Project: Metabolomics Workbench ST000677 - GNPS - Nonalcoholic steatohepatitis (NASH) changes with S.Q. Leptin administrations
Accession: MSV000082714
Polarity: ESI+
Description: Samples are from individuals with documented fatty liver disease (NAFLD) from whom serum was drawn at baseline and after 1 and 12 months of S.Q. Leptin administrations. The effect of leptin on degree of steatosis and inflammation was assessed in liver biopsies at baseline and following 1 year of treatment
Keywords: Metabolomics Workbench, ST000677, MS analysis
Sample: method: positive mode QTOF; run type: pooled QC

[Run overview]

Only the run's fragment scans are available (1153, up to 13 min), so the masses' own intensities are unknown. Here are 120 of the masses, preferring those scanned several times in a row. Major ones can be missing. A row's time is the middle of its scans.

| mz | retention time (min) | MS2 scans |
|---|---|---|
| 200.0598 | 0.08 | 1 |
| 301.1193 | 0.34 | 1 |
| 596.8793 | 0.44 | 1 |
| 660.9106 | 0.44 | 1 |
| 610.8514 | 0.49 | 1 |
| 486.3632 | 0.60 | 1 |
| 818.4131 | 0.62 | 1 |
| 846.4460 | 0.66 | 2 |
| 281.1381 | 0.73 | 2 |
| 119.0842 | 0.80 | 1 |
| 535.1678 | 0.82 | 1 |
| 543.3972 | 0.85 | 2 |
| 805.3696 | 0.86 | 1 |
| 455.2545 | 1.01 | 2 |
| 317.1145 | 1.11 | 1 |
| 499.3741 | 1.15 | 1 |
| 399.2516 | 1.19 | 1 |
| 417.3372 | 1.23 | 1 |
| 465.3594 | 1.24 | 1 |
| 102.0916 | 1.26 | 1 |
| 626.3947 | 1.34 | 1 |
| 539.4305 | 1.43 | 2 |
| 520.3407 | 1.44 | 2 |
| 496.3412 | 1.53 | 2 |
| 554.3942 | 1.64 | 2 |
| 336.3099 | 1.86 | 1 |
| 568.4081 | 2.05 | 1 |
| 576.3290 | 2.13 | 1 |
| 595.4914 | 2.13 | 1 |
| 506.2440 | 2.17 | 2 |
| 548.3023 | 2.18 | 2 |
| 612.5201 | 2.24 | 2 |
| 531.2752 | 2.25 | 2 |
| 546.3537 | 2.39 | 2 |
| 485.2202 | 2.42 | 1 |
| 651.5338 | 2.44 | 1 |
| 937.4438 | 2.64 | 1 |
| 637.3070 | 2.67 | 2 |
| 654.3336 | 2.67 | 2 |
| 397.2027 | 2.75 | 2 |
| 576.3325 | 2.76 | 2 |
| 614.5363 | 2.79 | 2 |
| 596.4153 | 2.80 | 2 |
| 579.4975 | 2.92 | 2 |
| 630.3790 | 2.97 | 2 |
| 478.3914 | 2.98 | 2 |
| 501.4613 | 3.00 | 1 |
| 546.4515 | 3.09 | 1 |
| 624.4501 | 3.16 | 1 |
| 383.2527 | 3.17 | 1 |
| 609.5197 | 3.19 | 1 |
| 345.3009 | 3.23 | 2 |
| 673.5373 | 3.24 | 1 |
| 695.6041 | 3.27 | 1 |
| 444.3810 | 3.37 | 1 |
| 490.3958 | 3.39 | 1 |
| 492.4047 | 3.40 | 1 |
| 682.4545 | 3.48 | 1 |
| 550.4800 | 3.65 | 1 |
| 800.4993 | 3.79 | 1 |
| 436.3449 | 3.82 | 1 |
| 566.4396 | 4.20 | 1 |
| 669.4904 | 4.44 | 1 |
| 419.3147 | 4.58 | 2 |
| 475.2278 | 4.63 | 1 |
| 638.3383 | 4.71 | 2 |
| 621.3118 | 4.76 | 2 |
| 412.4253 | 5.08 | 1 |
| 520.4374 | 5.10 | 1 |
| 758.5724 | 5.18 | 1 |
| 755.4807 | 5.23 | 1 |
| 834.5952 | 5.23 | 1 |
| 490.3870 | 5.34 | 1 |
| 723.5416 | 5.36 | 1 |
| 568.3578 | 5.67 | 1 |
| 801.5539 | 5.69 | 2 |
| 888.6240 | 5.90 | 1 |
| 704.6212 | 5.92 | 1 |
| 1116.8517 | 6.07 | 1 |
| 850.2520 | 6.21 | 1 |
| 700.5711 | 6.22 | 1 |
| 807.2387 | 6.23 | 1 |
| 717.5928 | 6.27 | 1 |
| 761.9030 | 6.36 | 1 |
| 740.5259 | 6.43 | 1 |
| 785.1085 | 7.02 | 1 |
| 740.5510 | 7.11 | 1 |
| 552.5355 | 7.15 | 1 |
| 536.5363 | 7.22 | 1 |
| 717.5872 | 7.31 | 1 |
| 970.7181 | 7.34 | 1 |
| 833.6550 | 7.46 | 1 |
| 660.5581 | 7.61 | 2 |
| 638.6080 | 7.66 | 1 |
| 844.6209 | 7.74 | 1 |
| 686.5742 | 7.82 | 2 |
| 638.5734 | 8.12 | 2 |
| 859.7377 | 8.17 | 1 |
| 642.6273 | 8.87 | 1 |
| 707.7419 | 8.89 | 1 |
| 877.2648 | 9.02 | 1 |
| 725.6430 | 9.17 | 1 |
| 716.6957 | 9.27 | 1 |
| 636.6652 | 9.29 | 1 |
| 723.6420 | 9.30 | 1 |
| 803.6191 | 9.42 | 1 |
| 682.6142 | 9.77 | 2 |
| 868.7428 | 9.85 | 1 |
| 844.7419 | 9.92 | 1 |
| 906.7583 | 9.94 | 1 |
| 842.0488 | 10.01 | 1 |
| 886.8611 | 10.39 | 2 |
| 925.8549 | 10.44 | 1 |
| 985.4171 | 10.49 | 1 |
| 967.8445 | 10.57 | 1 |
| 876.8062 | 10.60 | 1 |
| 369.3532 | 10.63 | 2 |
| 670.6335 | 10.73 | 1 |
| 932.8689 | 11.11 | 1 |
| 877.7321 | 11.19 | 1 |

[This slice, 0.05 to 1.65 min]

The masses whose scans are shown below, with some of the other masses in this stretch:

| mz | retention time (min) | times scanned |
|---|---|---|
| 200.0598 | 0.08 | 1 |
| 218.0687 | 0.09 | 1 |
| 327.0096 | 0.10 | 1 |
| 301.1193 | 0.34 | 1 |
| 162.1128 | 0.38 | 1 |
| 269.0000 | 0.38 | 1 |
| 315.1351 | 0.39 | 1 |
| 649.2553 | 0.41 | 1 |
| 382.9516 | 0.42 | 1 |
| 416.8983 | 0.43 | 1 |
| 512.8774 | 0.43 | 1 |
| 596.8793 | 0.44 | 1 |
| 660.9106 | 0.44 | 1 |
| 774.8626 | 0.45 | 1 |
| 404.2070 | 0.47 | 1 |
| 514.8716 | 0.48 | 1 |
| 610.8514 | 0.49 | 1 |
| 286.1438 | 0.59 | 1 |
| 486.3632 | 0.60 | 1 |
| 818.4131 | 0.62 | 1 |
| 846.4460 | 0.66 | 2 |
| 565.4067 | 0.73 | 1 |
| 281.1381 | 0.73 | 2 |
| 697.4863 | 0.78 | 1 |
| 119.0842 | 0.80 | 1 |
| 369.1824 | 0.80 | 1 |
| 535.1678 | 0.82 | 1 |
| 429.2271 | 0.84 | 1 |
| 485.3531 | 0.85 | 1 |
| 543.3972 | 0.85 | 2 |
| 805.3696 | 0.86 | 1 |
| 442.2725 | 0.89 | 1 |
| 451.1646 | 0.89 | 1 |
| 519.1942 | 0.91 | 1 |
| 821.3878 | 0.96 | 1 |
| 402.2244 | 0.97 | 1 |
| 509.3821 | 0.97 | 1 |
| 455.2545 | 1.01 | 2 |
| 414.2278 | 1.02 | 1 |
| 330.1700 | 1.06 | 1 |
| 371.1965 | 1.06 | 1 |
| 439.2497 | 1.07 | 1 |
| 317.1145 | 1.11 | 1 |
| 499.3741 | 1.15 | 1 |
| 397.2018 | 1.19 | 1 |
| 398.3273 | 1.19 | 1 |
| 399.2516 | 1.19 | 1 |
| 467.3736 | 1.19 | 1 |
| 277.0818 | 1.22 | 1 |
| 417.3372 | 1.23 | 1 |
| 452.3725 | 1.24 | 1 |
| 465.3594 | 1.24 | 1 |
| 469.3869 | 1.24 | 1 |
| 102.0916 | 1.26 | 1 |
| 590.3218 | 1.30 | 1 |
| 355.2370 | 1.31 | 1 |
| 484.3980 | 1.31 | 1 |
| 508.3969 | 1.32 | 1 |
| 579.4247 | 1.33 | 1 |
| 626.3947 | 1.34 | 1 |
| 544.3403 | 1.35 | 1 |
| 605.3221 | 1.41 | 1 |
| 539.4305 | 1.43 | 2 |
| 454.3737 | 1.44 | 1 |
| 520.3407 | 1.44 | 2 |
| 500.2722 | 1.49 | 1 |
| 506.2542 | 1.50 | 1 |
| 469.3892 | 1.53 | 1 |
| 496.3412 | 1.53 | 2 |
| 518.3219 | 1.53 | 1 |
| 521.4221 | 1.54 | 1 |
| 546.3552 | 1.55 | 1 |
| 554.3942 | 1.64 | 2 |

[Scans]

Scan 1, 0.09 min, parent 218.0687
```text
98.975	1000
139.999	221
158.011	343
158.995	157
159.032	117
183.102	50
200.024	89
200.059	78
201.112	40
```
Likely calcium adduct ion: CaC7H16NO4+.

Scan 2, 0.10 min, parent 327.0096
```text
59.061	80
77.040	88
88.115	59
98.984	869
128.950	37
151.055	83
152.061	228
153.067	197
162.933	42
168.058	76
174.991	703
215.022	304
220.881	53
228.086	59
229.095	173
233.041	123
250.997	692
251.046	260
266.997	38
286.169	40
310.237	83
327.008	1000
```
Ion formula probably C9H19Cl3O4P+. This spectrum alone may not be enough to confirm it.
Chance of each structure for C9H18Cl3O4P [M+H]+: Tris(1-chloro-2-propyl)phosphate, CC(CCl)OP(=O)(OC(C)CCl)OC(C)CCl 19% | something else 81%

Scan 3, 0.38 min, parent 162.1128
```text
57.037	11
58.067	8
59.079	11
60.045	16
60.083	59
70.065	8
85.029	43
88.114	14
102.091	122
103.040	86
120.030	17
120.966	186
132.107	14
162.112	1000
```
Composition C7H16NO3+; not identified further.

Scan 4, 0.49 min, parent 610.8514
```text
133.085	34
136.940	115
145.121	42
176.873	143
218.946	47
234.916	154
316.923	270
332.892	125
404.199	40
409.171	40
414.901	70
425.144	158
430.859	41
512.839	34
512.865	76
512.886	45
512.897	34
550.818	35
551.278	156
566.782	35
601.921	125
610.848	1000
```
Reads as inorganic or metal-containing ion. A better scan would help confirm this.

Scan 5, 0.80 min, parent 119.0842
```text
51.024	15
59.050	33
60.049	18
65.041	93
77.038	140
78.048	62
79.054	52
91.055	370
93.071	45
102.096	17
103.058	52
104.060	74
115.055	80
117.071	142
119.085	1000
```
Losses from the precursor: C3H6 to 77.038. By mass alone: 117.071 C9H9+, 91.055 C7H7+, 79.054 C6H7+, 59.050 C3H7O+. Possible markers: 91.055 (benzyl or tropylium).

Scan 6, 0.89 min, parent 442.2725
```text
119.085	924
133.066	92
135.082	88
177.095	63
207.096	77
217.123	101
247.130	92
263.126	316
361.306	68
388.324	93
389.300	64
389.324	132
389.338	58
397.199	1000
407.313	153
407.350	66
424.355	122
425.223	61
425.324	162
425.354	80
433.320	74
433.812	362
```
By mass alone: 119.085 C9H11+.

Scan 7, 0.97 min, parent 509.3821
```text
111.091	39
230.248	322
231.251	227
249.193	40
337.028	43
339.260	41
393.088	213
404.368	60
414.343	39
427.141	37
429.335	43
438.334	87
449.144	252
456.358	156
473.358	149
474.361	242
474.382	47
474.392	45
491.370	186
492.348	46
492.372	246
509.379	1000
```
Losses from the precursor: H2O to 491.370, 2 H2O to 473.358.

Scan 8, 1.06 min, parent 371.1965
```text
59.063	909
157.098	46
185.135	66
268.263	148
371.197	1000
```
Ion formula probably C21H27N2O4+. This ion alone may not settle the call. Some main peaks are unassigned, so the spectrum may be mixed.

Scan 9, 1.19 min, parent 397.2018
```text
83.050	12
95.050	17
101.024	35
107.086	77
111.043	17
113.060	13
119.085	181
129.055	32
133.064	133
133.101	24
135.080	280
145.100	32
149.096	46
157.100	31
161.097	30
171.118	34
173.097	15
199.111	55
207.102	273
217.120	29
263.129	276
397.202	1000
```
Ion formula probably C24H29O5+.
Peaks: m/z 397.202 precursor | m/z 263.129 C15H19O4+ | m/z 207.102 C12H15O3+ | m/z 199.111 C14H15O+ | m/z 173.097 C12H13O+ | m/z 171.118 C13H15+ | m/z 161.097 C11H13O+ | m/z 157.100 C12H13+ | m/z 149.096 C10H13O+ | m/z 145.100 C11H13+ | m/z 135.080 C9H11O+ | m/z 133.101 C10H13+ | m/z 133.064 C9H9O+ | m/z 129.055 C6H9O3+ | m/z 119.085 C9H11+ | m/z 113.060 C6H9O2+ | m/z 111.043 C6H7O2+ | m/z 107.086 C8H11+ | m/z 101.024 C4H5O3+ | m/z 95.050 C6H7O+ | m/z 83.050 C5H7O+
Chance of each structure for C24H30O6 [M+H-H2O]+: Dimethyldibenzylidene sorbitol, Cc1ccc(C2OC3COC(c4ccc(C)c(C)c4)OC3C(C(O)CO)O2)cc1C 10% | Cc1cc(C)cc(C2OC3COC(c4cc(C)cc(C)c4)OC3C(C(O)CO)O2)c1 3% | something else 87%

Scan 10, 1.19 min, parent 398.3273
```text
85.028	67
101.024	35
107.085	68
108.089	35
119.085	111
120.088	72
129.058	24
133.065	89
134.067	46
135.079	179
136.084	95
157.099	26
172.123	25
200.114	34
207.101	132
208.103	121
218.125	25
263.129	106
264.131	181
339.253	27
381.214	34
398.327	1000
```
Ion formula probably C23H44NO4+.

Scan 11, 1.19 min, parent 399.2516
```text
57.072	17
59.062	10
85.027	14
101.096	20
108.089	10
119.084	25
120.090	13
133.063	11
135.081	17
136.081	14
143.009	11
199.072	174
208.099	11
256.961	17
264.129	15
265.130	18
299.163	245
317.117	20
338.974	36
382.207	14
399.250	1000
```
Tentatively Tri(butoxyethyl)phosphate, CCCCOCCOP(=O)(OCCOCCCC)OCCOCCCC (C18H39O7P, [M+H]+).
Peaks: m/z 399.250 precursor | m/z 299.163 C12H28O6P+ | m/z 199.072 C6H16O5P+ | m/z 135.081 C9H11O+ | m/z 101.096 C6H13O+ | m/z 85.027 C4H5O2+
Chance of each structure for C18H39O7P [M+H]+: Tri(butoxyethyl)phosphate, CCCCOCCOP(=O)(OCCOCCCC)OCCOCCCC 67% | tris[1-(2-methylpropoxy)ethyl] phosphate, CC(C)COC(C)OP(=O)(OC(C)OCC(C)C)OC(C)OCC(C)C 7% | something else 26%

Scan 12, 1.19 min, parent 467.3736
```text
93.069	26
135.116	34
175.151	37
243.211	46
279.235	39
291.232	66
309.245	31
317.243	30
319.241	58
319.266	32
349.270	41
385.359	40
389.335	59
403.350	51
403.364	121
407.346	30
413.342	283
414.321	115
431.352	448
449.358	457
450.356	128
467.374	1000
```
Ion formula probably C28H51O5+.

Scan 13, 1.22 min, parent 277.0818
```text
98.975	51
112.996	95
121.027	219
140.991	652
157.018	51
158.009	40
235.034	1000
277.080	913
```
Ion formula probably C16H16ClO2+. The selected precursor is its M+2 isotope peak.

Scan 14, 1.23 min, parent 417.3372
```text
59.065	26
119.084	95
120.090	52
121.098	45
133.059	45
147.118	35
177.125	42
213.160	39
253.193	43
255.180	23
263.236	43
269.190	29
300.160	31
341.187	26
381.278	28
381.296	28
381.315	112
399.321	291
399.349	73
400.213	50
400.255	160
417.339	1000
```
Losses from the precursor: 2 H2O to 381.315. By mass alone: 147.118 C11H15+.

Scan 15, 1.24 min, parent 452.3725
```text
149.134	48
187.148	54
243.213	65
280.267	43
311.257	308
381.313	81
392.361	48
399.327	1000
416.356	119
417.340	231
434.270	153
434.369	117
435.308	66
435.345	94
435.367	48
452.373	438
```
Ion C27H50NO4+, likely [M+NH4]+ of C27H46O4; structure open. Likely class: Steroids and steroid derivatives. A better scan would help confirm this.
Peaks: m/z 452.373 precursor | m/z 435.345 C27H47O4+ | m/z 399.327 C27H43O2+ | m/z 381.313 C27H41O+ | m/z 311.257 C19H35O3+ | m/z 187.148 C14H19+
Chance of each structure for C27H46O4 [M+NH4]+: 3beta,7beta-Dihydroxy-5beta-cholestan-26-oic acid, CC(CCCC(C)C1CCC2C3C(O)CC4CC(O)CCC4(C)C3CCC12C)C(=O)O 17% | something else 83%

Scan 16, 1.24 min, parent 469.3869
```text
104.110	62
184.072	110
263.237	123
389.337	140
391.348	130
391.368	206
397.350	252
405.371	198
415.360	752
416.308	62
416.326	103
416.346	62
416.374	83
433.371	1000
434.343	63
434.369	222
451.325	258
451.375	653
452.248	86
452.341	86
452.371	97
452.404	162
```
Losses from the precursor: H2O to 451.375, CH2O2 + H2O to 405.371.

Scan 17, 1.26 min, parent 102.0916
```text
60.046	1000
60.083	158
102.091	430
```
Ion formula probably C5H12NO+. Some main peaks are unassigned, so the spectrum may be mixed.

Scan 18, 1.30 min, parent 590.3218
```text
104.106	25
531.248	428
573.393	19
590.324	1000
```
Probably LPC 22:6, C30H50NO7P, as [M+Na]+.
Peaks: m/z 590.324 precursor | m/z 531.248 C27H41NaO7P+ | m/z 104.106 C5H14NO+

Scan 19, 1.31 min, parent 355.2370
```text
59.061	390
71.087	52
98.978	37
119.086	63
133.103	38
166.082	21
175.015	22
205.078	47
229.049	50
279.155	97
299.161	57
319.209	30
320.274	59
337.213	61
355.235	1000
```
By mass alone: 119.086 C9H11+, 59.061 C2H7N2+.

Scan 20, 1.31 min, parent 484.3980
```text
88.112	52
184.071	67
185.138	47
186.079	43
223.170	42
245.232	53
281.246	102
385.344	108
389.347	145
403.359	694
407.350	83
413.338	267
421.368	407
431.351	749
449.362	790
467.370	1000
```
Ion formula probably C28H54NO5+.
Peaks: m/z 467.370 C28H51O5+ | m/z 449.362 C28H49O4+ | m/z 431.351 C28H47O3+ | m/z 421.368 C27H49O3+ | m/z 407.350 C26H47O3+ | m/z 403.359 C27H47O2+ | m/z 385.344 C27H45O+ | m/z 281.246 C18H33O2+ | m/z 223.170 C14H23O2+

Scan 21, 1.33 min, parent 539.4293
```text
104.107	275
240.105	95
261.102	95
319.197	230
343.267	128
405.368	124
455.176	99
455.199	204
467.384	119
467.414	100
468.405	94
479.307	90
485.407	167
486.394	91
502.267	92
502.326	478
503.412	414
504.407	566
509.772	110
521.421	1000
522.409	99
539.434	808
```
Ion formula probably C32H59O6+. A better scan would help confirm this.

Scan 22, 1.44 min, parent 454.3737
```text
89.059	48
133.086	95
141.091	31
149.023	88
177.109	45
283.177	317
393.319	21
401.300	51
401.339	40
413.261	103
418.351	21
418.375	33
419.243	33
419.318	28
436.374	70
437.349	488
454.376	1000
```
By mass alone: 133.086 C6H13O3+, 89.059 C4H9O2+. Possible markers: 133.086 (polyethylene glycol unit).

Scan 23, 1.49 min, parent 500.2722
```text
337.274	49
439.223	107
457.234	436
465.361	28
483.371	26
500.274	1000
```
A weak lead: LPE 18:2, C23H44NO7P, [M+Na]+.
Peaks: m/z 500.274 precursor | m/z 457.234 C21H39NaO7P+ | m/z 439.223 C21H37NaO6P+ | m/z 337.274 C21H37O3+

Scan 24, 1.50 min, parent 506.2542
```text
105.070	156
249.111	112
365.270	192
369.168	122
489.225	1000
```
Ion formula probably C30H36NO6+.
Peaks: m/z 489.225 C30H33O6+ | m/z 369.168 C22H25O5+ | m/z 249.111 C14H17O4+ | m/z 105.070 C8H9+

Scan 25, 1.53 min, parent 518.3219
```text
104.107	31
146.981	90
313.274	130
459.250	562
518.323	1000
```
A weak lead: LPC 16:0, C24H50NO7P, [M+Na]+.
Peaks: m/z 518.323 precursor | m/z 459.250 C21H41NaO7P+ | m/z 313.274 C19H37O3+ | m/z 146.981 C2H5NaO4P+ | m/z 104.107 C5H14NO+

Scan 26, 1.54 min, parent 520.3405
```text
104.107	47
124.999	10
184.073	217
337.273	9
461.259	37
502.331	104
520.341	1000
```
A weak lead: LPC 18:2, C26H50NO7P, [M+H]+.
Peaks: m/z 520.341 precursor | m/z 502.331 C26H49NO6P+ | m/z 337.273 C21H37O3+ | m/z 184.073 C5H15NO4P+ | m/z 124.999 C2H6O4P+ | m/z 104.107 C5H14NO+

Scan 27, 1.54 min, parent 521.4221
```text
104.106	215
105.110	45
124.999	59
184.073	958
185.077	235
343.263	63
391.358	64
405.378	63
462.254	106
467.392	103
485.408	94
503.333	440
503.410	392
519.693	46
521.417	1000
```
Losses from the precursor: H2O to 503.410. By mass alone: 104.106 C5H14NO+. Possible markers: 104.106 (choline).

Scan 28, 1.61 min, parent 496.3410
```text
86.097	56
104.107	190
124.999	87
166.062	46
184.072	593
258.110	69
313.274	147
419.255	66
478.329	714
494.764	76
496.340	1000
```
Comes out with scan 25, and the two masses fit one molecule, C24H50NO7P, as [M+Na]+ there and [M+H]+ here. Fragments are those of a lysophosphatidylcholine. Mass fits LPC 16:0, C24H50NO7P, as [M+H]+. The spectrum gives chain length, not branching or attachment site.
Peaks: m/z 496.340 precursor | m/z 478.329 C24H49NO6P+ | m/z 419.255 C21H40O6P+ | m/z 313.274 C19H37O3+ | m/z 258.110 C8H21NO6P+ | m/z 184.072 C5H15NO4P+ | m/z 166.062 C5H13NO3P+ | m/z 124.999 C2H6O4P+ | m/z 104.107 C5H14NO+ | m/z 86.097 C5H12N+

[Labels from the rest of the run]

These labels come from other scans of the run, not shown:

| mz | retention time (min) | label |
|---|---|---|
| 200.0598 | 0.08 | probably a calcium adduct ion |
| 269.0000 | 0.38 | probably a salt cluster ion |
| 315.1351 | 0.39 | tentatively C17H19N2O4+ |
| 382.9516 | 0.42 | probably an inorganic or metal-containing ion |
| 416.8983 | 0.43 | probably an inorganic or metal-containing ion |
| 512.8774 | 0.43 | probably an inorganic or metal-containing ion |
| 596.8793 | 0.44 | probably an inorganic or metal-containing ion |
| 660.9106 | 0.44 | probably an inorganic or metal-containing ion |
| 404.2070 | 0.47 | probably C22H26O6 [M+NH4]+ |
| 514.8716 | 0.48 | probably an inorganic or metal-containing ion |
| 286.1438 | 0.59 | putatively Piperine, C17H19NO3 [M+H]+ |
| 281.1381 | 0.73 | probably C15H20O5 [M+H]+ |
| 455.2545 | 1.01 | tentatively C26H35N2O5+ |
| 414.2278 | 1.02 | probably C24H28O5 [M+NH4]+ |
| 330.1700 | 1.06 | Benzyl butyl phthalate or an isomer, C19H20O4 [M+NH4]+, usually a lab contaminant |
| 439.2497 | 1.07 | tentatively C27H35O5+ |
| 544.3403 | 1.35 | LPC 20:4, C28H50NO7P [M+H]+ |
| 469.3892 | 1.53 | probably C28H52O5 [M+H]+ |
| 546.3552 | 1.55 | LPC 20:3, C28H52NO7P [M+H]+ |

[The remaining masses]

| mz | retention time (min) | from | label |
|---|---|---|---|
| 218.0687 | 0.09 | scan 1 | probably a calcium adduct ion |
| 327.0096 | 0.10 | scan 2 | tentatively C9H19Cl3O4P+ |
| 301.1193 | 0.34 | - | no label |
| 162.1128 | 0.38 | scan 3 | probably C7H16NO3+ |
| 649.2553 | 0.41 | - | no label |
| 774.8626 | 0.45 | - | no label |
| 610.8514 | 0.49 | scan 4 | probably an inorganic or metal-containing ion |
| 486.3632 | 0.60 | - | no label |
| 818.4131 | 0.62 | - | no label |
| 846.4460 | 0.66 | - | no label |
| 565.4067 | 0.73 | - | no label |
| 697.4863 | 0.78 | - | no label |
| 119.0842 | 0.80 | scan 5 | no label |
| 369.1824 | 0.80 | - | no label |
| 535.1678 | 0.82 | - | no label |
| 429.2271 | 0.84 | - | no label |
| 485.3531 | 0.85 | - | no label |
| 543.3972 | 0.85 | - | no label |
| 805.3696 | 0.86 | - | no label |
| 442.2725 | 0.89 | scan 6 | no label |
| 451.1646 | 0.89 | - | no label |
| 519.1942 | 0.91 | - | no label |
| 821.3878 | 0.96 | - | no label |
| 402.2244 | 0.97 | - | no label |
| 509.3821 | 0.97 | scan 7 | no label |
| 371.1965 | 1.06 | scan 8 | tentatively C21H27N2O4+ (the spectrum may be mixed) |
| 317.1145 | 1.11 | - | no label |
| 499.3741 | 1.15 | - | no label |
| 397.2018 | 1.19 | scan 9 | tentatively C24H29O5+ |
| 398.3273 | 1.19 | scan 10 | tentatively C23H44NO4+ |
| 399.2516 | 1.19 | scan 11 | tentatively Tri(butoxyethyl)phosphate, C18H39O7P [M+H]+, usually a lab contaminant |
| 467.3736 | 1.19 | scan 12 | tentatively C28H51O5+ |
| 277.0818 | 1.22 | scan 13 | perhaps an isotope peak of C16H16ClO2+ |
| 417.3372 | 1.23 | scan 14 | no label |
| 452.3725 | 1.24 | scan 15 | probably C27H46O4 [M+NH4]+ |
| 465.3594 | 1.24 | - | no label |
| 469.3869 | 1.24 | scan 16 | no label |
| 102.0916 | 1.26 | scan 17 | tentatively C5H12NO+ (the spectrum may be mixed) |
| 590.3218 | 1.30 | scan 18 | likely LPC 22:6, C30H50NO7P [M+Na]+ |
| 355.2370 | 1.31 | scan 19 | no label |
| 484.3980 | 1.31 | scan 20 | tentatively C28H54NO5+ |
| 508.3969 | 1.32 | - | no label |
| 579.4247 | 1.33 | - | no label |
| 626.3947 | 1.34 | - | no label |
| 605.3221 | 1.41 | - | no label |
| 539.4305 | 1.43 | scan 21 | tentatively C32H59O6+ |
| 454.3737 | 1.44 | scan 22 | no label |
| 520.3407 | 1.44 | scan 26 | tentatively LPC 18:2, C26H50NO7P [M+H]+ |
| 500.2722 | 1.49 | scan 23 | tentatively LPE 18:2, C23H44NO7P [M+Na]+ |
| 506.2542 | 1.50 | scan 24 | tentatively C30H36NO6+ |
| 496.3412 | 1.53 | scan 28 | LPC 16:0, C24H50NO7P [M+H]+ |
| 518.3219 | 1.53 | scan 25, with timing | probably [M+Na]+ of the molecule that gives 496.3412 (LPC 16:0) |
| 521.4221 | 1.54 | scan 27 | no label |
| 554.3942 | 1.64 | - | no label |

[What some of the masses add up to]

- At 1.53 min, 2 masses probably come from one molecule, LPC 16:0 (C24H50NO7P): 496.3412 [M+H]+ and 518.3219 [M+Na]+.